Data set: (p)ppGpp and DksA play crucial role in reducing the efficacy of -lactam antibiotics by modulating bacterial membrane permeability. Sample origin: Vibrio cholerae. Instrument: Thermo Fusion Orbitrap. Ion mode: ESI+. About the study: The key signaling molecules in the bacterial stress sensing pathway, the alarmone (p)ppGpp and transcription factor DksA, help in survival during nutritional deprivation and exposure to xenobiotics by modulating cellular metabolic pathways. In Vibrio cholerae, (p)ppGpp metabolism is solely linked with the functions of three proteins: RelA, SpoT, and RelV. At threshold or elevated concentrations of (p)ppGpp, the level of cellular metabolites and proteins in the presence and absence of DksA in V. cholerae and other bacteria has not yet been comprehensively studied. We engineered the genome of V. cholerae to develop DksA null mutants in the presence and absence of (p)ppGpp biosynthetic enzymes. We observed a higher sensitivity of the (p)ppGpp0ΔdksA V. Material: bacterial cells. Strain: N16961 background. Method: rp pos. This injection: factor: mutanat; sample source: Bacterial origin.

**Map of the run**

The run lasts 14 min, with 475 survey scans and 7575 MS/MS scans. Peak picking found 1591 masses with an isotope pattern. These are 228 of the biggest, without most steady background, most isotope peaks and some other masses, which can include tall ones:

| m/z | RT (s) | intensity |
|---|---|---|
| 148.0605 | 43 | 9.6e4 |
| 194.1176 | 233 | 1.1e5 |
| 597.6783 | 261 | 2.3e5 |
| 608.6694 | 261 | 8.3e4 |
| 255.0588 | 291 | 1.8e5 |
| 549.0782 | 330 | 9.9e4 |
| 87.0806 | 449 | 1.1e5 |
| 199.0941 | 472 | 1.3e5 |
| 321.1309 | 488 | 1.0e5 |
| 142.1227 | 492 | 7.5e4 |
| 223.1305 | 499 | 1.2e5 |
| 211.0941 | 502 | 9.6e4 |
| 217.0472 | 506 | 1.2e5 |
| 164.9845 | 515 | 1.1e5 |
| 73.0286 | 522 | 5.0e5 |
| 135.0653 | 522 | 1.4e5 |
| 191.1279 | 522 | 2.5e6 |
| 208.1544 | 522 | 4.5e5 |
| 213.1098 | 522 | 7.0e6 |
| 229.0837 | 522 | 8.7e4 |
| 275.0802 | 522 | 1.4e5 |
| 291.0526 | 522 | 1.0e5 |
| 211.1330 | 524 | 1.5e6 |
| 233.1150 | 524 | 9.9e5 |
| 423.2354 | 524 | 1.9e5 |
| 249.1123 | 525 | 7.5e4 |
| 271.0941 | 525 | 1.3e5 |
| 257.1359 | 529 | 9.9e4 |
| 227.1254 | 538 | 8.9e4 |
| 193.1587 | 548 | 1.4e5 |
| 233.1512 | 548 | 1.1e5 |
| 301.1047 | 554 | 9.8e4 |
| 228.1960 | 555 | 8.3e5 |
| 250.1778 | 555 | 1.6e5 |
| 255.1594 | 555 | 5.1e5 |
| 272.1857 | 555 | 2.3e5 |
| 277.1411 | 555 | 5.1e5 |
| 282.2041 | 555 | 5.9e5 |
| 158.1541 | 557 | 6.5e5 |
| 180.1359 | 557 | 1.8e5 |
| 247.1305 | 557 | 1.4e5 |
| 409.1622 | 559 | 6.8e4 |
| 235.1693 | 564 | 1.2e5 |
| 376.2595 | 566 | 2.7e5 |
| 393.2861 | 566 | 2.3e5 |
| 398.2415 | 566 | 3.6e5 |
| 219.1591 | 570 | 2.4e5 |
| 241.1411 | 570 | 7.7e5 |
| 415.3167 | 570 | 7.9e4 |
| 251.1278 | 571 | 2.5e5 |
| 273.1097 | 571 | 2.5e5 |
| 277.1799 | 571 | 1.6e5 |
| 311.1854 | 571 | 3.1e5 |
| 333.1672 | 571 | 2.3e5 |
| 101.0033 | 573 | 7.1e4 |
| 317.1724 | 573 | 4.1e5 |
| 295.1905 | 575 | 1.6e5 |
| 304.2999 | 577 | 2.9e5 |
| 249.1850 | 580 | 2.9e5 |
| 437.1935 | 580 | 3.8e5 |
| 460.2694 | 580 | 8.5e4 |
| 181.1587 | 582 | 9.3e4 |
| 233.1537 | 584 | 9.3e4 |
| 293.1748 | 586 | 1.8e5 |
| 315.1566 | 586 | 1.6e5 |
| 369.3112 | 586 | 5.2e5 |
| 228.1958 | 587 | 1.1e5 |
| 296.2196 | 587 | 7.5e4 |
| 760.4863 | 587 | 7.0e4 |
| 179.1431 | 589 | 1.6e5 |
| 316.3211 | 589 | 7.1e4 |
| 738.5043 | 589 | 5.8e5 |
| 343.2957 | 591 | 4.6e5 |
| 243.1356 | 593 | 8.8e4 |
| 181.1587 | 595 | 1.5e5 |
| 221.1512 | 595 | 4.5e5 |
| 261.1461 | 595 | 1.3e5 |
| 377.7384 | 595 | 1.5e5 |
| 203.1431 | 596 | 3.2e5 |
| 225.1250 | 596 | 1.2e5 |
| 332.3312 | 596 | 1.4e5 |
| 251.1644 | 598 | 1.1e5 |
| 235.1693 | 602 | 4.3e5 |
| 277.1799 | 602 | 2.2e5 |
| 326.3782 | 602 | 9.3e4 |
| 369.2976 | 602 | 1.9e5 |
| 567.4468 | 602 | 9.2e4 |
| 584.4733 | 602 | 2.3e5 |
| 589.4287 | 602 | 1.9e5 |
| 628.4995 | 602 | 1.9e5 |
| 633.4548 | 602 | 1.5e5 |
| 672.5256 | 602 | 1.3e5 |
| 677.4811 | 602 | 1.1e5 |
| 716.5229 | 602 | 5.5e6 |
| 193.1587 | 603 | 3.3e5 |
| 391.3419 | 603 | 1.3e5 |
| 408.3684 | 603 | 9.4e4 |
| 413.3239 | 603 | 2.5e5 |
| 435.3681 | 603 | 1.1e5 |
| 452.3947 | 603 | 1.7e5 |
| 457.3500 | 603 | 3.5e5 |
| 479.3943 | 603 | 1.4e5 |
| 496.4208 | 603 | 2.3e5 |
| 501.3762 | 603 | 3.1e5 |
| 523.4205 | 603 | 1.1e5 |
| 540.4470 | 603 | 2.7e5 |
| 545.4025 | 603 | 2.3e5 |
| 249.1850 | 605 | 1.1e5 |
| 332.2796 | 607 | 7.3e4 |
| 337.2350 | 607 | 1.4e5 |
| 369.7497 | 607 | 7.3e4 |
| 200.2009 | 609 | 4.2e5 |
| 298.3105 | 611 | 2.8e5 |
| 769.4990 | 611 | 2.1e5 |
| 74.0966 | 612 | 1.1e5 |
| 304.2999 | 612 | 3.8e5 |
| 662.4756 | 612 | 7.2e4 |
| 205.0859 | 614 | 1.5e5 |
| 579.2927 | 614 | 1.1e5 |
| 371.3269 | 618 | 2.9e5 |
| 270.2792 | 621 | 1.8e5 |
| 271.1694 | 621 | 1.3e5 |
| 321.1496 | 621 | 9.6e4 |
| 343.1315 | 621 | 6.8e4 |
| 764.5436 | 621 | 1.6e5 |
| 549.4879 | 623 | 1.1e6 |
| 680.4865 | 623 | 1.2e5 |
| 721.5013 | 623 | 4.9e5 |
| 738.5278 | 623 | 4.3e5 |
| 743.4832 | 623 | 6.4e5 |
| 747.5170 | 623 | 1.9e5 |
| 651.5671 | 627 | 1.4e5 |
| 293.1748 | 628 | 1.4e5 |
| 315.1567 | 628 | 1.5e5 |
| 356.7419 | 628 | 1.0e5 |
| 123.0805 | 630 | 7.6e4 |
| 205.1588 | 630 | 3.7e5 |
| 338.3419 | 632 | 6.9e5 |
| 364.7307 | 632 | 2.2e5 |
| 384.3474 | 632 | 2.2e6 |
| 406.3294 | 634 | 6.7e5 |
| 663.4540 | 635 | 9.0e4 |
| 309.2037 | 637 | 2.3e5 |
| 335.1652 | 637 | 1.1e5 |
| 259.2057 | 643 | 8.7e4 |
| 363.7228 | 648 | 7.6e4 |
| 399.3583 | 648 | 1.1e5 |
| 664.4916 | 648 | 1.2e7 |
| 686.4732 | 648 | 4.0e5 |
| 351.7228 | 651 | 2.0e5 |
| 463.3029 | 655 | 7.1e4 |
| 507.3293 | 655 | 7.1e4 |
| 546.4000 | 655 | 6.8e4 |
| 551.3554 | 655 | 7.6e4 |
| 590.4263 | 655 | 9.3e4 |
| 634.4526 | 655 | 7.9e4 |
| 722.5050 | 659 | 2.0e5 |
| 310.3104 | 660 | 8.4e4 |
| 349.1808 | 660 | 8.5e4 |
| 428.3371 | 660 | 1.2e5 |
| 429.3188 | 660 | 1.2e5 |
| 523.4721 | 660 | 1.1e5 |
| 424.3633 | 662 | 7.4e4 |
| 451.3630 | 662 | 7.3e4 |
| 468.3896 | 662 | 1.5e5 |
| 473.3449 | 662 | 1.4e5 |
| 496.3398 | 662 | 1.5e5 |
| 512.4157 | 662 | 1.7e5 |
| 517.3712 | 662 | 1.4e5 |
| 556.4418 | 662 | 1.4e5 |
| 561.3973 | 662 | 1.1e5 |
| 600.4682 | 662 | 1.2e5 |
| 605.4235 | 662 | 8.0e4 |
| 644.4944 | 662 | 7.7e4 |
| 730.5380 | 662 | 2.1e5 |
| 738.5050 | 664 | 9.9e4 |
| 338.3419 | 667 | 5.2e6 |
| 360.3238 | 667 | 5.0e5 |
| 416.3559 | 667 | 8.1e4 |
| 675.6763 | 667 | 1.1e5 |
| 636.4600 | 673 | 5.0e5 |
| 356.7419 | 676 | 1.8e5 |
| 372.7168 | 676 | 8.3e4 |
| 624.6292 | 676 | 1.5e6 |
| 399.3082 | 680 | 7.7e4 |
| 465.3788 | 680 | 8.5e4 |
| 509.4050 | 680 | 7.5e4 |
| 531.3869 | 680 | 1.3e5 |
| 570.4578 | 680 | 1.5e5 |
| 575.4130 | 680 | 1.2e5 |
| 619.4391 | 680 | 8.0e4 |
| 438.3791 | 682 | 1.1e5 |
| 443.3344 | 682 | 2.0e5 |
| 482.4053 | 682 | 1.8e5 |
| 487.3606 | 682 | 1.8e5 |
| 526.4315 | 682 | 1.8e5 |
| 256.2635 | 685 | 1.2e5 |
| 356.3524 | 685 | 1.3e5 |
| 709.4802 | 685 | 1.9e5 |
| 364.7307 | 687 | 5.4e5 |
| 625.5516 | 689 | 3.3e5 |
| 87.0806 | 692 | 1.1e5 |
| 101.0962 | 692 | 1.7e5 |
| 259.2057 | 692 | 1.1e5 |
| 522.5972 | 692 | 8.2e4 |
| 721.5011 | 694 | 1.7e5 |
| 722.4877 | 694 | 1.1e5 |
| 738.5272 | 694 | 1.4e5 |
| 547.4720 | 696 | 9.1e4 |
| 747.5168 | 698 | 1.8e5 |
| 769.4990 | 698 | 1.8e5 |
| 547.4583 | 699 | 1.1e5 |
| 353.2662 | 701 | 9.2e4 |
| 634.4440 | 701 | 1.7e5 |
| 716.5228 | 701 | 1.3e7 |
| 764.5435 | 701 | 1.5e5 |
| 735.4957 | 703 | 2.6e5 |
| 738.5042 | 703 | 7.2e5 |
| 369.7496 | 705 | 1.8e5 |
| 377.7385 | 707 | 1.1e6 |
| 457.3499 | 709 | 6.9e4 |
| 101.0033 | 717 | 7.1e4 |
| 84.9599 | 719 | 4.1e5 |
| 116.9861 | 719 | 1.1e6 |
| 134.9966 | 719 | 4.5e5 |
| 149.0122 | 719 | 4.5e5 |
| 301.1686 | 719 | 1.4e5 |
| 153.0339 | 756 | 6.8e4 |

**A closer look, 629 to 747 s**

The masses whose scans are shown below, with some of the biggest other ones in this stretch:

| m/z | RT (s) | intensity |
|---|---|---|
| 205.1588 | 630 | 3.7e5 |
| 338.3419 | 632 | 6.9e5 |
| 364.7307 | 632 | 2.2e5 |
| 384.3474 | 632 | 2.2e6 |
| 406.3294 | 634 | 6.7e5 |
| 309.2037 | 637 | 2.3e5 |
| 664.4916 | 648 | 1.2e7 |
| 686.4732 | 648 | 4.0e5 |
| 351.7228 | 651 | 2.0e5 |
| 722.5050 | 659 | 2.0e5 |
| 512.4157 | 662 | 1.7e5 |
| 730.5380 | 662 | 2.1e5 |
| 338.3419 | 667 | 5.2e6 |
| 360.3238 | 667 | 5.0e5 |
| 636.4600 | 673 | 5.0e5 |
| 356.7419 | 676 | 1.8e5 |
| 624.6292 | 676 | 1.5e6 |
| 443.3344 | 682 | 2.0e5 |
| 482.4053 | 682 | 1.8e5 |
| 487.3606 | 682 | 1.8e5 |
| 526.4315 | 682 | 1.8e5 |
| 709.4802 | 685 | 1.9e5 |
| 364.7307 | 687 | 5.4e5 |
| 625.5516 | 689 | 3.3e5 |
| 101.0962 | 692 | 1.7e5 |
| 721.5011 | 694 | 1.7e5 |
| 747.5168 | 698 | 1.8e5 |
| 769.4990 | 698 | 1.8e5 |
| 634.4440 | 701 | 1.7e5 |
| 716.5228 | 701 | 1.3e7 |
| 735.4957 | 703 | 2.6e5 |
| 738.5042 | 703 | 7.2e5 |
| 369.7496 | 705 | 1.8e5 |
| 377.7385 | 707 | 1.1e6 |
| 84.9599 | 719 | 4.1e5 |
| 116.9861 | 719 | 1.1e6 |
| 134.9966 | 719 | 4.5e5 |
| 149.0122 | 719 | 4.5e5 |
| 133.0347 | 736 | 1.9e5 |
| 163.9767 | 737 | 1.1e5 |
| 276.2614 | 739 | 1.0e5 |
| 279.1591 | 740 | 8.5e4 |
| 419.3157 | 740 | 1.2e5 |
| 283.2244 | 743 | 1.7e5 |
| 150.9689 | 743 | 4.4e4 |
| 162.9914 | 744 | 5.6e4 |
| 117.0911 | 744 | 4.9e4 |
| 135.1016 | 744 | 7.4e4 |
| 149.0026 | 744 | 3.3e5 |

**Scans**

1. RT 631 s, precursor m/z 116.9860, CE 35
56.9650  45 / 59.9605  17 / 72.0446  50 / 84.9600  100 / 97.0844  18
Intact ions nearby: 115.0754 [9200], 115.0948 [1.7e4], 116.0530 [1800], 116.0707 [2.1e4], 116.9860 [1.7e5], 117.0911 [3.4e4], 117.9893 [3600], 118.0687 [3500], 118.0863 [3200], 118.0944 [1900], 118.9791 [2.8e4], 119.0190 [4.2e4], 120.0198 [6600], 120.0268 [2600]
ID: Reads as inorganic or metal-containing ion. This scan alone may not settle the call.

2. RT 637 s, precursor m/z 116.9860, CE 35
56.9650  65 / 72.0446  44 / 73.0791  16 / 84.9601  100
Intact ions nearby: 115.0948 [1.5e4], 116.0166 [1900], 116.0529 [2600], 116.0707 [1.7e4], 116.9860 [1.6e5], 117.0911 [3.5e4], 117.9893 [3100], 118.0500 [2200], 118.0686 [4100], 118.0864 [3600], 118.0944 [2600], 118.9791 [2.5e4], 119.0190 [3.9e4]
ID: Reads as inorganic or metal-containing ion. This scan alone may not settle the call.

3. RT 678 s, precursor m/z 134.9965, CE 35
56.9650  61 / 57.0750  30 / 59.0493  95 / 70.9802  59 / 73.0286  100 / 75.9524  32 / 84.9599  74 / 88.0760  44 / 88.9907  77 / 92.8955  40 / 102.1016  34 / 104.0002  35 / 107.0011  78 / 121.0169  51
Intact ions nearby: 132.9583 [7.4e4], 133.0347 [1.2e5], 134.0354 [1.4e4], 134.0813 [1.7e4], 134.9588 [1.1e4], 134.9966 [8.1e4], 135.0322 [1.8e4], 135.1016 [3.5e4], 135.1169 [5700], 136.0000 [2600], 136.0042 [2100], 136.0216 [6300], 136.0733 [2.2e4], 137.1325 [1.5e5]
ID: Reads as metal adduct ion.

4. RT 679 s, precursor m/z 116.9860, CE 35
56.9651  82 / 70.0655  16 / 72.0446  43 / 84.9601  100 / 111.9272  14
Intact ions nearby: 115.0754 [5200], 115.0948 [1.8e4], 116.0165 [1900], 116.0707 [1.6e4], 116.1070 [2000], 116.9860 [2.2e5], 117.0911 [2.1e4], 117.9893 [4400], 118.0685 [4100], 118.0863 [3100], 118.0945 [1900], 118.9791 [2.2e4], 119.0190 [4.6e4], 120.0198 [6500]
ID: Reads as inorganic or metal-containing ion.

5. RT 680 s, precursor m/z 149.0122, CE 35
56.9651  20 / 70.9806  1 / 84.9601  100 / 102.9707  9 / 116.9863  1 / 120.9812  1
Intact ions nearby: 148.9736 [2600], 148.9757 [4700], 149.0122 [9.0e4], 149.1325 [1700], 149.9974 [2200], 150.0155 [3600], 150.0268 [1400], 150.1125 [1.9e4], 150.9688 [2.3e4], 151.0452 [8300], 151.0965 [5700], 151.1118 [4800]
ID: Probably not a sample metabolite as such: calcium adduct ion, CaC3H9O4+.

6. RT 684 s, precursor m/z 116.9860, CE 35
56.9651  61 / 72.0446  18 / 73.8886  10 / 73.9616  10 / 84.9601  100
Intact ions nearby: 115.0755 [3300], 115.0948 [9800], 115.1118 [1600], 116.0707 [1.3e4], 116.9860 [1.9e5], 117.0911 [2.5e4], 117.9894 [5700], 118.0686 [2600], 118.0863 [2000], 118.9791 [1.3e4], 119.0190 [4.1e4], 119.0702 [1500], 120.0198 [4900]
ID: Reads as inorganic or metal-containing ion. This scan alone may not settle the call.

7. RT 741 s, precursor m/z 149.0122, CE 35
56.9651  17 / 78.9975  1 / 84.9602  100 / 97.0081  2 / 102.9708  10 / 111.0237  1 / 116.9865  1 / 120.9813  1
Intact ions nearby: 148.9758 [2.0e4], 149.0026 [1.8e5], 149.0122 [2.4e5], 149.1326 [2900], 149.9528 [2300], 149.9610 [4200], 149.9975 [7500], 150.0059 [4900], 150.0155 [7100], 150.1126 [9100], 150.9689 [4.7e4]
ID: Probably not a sample metabolite as such: calcium adduct ion, CaC3H9O4+.

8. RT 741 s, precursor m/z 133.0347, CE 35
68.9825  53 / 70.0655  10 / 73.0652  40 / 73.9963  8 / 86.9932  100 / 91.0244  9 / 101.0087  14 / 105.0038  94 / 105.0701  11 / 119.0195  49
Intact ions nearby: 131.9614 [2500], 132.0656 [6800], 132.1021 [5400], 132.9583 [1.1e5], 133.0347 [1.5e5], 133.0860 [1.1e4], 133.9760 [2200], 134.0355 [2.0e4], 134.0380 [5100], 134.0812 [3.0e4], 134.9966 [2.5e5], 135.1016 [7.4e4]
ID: Probably not a sample metabolite as such: magnesium adduct ion, MgC3H9O4+.

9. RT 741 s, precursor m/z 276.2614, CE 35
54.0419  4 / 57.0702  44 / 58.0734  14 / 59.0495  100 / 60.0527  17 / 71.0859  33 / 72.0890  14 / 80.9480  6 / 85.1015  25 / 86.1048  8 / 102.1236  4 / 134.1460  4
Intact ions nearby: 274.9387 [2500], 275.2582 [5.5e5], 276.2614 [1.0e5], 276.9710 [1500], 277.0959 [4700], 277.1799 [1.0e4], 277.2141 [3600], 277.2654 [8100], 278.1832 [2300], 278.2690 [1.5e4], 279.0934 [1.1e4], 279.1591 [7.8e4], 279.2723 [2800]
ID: Likely formula C16H34O3 ([M+H]+, ion C16H35O3+). What was isolated is the M+1 isotope of that ion.

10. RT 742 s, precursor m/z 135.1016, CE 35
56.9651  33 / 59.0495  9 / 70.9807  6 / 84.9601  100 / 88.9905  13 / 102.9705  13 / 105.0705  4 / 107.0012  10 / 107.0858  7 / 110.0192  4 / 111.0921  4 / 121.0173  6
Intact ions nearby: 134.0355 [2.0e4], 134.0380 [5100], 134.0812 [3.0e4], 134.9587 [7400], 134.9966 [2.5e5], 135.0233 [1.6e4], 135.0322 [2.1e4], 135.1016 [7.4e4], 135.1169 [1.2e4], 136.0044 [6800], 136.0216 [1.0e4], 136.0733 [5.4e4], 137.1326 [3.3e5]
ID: Tentative composition C6H15O3+. Much of the strong signal is not assigned to this ion. The spectrum may be mixed.

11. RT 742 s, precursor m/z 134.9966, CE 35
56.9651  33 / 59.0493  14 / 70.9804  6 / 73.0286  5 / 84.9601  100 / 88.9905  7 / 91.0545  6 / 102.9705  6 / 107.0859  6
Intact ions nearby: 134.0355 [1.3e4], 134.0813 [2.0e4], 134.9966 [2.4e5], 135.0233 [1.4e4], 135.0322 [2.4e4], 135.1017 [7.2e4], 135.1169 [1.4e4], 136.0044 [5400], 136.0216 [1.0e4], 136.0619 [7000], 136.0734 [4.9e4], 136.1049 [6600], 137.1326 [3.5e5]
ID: Probably not a sample metabolite as such: calcium adduct ion, CaC2H7O4+.

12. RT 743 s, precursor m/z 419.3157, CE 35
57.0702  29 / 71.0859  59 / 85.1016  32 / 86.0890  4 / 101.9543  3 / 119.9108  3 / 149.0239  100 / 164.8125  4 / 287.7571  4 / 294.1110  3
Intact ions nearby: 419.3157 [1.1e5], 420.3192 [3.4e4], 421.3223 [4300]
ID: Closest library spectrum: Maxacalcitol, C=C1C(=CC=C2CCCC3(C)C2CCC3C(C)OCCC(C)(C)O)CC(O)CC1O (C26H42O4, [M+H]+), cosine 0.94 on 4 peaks; too weak to name it. Ranked ion formulas (unconfirmed): C26H43O4+, score 0.89. The first would be C26H42O4 as [M+H]+. Assuming C26H43O4+: peaks explained: 149.0239 C8H5O3+, 85.1016 C6H13+, 71.0859 C5H11+, 57.0702 C4H9+.

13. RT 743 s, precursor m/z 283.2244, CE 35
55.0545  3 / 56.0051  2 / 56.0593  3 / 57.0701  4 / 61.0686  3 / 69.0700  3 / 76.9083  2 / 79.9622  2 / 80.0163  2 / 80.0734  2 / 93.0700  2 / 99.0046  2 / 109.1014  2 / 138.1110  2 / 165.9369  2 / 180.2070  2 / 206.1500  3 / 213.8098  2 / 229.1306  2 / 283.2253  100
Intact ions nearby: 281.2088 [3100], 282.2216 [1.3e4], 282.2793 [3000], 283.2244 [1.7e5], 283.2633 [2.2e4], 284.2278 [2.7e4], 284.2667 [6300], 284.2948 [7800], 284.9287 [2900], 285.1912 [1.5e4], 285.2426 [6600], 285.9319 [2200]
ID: The ion is C15H32NaO3+. Another ion of the same compound would help confirm this.

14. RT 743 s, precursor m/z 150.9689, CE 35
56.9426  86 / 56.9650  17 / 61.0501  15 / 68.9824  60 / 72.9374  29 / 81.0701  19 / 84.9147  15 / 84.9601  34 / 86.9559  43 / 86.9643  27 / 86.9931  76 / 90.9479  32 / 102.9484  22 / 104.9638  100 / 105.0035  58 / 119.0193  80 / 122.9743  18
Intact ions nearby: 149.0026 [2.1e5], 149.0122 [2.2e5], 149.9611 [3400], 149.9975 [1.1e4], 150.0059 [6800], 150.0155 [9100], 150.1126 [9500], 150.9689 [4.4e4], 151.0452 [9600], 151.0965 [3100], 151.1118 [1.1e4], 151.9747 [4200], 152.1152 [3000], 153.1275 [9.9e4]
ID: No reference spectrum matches. No formula scored well. Neutral losses: CO to 122.9743, CH2O2 to 104.9638, C2H4O2 to 90.9479.

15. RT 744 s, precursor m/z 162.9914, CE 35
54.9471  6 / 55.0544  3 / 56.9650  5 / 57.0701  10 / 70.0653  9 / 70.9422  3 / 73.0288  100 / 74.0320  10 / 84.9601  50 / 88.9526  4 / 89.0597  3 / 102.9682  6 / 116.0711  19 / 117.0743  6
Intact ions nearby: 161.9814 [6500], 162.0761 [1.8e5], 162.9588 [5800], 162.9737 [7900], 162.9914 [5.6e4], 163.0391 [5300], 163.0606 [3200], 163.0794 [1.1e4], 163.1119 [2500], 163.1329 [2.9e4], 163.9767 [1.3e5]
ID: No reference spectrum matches. No formula scored well. The spectrum may be mixed.

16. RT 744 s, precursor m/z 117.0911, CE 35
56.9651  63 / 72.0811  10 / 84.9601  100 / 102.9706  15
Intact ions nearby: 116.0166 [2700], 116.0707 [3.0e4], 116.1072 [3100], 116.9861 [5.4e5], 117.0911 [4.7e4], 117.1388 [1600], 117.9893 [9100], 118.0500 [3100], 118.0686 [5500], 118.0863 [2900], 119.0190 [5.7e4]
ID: Tentative composition C6H13O2+. Much of the strong signal is not assigned to this ion. The spectrum may be mixed.

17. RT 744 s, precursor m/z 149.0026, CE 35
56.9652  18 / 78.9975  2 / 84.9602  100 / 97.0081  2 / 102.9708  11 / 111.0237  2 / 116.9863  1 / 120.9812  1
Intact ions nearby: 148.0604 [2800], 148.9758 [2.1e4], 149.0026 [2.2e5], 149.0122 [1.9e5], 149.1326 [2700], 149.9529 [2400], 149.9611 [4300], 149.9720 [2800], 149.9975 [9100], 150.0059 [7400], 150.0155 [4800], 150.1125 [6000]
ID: Probably not a sample metabolite as such: calcium adduct ion, CaC5H5N2O+. The spectrum may be mixed.

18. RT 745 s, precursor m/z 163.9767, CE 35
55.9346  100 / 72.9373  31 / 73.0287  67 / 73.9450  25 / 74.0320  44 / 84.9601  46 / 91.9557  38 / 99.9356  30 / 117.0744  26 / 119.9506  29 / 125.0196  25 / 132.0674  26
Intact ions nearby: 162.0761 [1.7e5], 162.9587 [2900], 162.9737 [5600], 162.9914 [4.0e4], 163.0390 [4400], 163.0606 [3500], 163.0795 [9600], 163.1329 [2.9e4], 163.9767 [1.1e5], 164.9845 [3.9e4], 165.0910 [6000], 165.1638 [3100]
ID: Reads as inorganic or metal-containing ion.

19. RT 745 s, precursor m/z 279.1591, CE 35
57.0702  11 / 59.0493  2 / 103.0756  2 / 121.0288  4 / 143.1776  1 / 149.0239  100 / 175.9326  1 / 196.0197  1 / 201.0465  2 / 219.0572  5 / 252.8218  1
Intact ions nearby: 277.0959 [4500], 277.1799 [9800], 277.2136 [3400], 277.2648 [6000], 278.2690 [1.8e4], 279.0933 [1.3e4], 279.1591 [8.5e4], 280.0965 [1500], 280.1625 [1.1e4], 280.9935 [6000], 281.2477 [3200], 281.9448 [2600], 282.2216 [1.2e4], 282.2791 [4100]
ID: Likely Dibutyl phthalate, CCCCOC(=O)c1ccccc1C(=O)OCCCC or a close isomer (C16H22O4, [M+H]+). Class: Benzene and substituted derivatives.
Assigned peaks: 57.0702 C4H9+; 149.0239 C8H5O3+

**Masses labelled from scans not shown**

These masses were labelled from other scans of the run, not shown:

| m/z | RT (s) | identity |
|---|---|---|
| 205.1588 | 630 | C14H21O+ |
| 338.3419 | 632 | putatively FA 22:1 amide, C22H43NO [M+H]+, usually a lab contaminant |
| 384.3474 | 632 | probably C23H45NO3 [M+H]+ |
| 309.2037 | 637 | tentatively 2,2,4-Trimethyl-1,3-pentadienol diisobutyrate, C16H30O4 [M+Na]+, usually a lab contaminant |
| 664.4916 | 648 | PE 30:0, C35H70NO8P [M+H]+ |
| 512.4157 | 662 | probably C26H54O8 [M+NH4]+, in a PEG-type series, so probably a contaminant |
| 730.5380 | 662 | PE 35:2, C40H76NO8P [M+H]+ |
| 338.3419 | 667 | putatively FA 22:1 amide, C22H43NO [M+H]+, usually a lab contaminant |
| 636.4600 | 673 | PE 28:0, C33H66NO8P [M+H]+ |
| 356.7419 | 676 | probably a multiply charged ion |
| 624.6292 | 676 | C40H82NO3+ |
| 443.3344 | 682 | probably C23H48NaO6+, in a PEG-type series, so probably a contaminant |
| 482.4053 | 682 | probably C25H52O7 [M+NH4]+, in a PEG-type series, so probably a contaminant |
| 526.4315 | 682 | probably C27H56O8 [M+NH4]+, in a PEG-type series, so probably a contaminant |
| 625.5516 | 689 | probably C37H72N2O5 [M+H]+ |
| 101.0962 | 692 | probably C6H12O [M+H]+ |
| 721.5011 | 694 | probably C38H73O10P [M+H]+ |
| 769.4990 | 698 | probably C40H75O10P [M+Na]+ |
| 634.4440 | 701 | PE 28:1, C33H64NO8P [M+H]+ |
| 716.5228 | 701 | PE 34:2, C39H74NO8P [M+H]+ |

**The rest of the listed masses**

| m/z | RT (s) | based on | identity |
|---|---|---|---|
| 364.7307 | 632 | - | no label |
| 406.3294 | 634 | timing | probably [M+Na]+ of the molecule that gives 384.3474 (C23H45NO3) |
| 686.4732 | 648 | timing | probably [M+Na]+ of the molecule that gives 664.4916 (PE 30:0) |
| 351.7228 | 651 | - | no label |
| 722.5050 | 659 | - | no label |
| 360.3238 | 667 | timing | probably [M+Na]+ of the molecule that gives 338.3419 (putatively FA 22:1 amide), usually a lab contaminant |
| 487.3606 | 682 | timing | probably [M+Na]+ of the molecule that gives 482.4053 (C25H52O7), in a PEG-type series, so probably a contaminant |
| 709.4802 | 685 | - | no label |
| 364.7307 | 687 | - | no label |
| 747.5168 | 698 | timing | probably [M+H]+ of the molecule that gives 769.4990 (C40H75O10P) |
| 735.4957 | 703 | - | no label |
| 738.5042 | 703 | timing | probably [M+Na]+ of the molecule that gives 716.5228 (PE 34:2) |
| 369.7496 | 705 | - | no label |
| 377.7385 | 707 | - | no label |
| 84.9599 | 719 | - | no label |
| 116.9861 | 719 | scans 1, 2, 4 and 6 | probably an inorganic or metal-containing ion |
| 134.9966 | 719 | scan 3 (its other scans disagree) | probably a metal adduct ion |
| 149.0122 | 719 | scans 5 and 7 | probably a calcium adduct ion |
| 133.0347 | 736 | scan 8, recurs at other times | probably a magnesium adduct ion (perhaps background, or a peak's tail) |
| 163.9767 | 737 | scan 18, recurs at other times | probably an inorganic or metal-containing ion (perhaps background, or a peak's tail) |
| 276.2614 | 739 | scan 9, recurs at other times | perhaps an isotope peak of C16H35O3+ (perhaps background, or a peak's tail) |
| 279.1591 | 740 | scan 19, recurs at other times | likely Dibutyl phthalate or an isomer, C16H22O4 [M+H]+, usually a lab contaminant (perhaps background, or a peak's tail) |
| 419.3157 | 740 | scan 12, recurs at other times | no label (perhaps background, or a peak's tail) |
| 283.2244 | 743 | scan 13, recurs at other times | probably C15H32NaO3+ (perhaps background, or a peak's tail) |
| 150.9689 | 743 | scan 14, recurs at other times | no label (perhaps background, or a peak's tail) |
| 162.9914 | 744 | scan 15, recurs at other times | no label (perhaps background, or a peak's tail) |
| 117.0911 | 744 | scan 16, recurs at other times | tentatively C6H13O2+ (the spectrum may be mixed) (perhaps background, or a peak's tail) |
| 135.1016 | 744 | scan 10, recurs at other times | tentatively C6H15O3+ (the spectrum may be mixed) (perhaps background, or a peak's tail) |
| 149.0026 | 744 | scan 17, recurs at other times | probably a calcium adduct ion (perhaps background, or a peak's tail) |

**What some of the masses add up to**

- At 632 s, 2 masses probably come from one molecule, C23H45NO3: 384.3474 [M+H]+ and 406.3294 [M+Na]+.
- At 648 s, 2 masses probably come from one molecule, PE 30:0 (C35H70NO8P): 664.4916 [M+H]+ and 686.4732 [M+Na]+.
- At 667 s, 2 masses probably come from one molecule, putatively FA 22:1 amide (C22H43NO), usually a lab contaminant: 338.3419 [M+H]+ and 360.3238 [M+Na]+.
- At 682 s, 2 masses probably come from one molecule, C25H52O7, in a PEG-type series, so probably a contaminant: 482.4053 [M+NH4]+ and 487.3606 [M+Na]+.
- At 698 s, 2 masses probably come from one molecule, C40H75O10P: 769.4990 [M+Na]+ and 747.5168 [M+H]+.
- At 701 s, 2 masses probably come from one molecule, PE 34:2 (C39H74NO8P): 716.5228 [M+H]+ and 738.5042 [M+Na]+.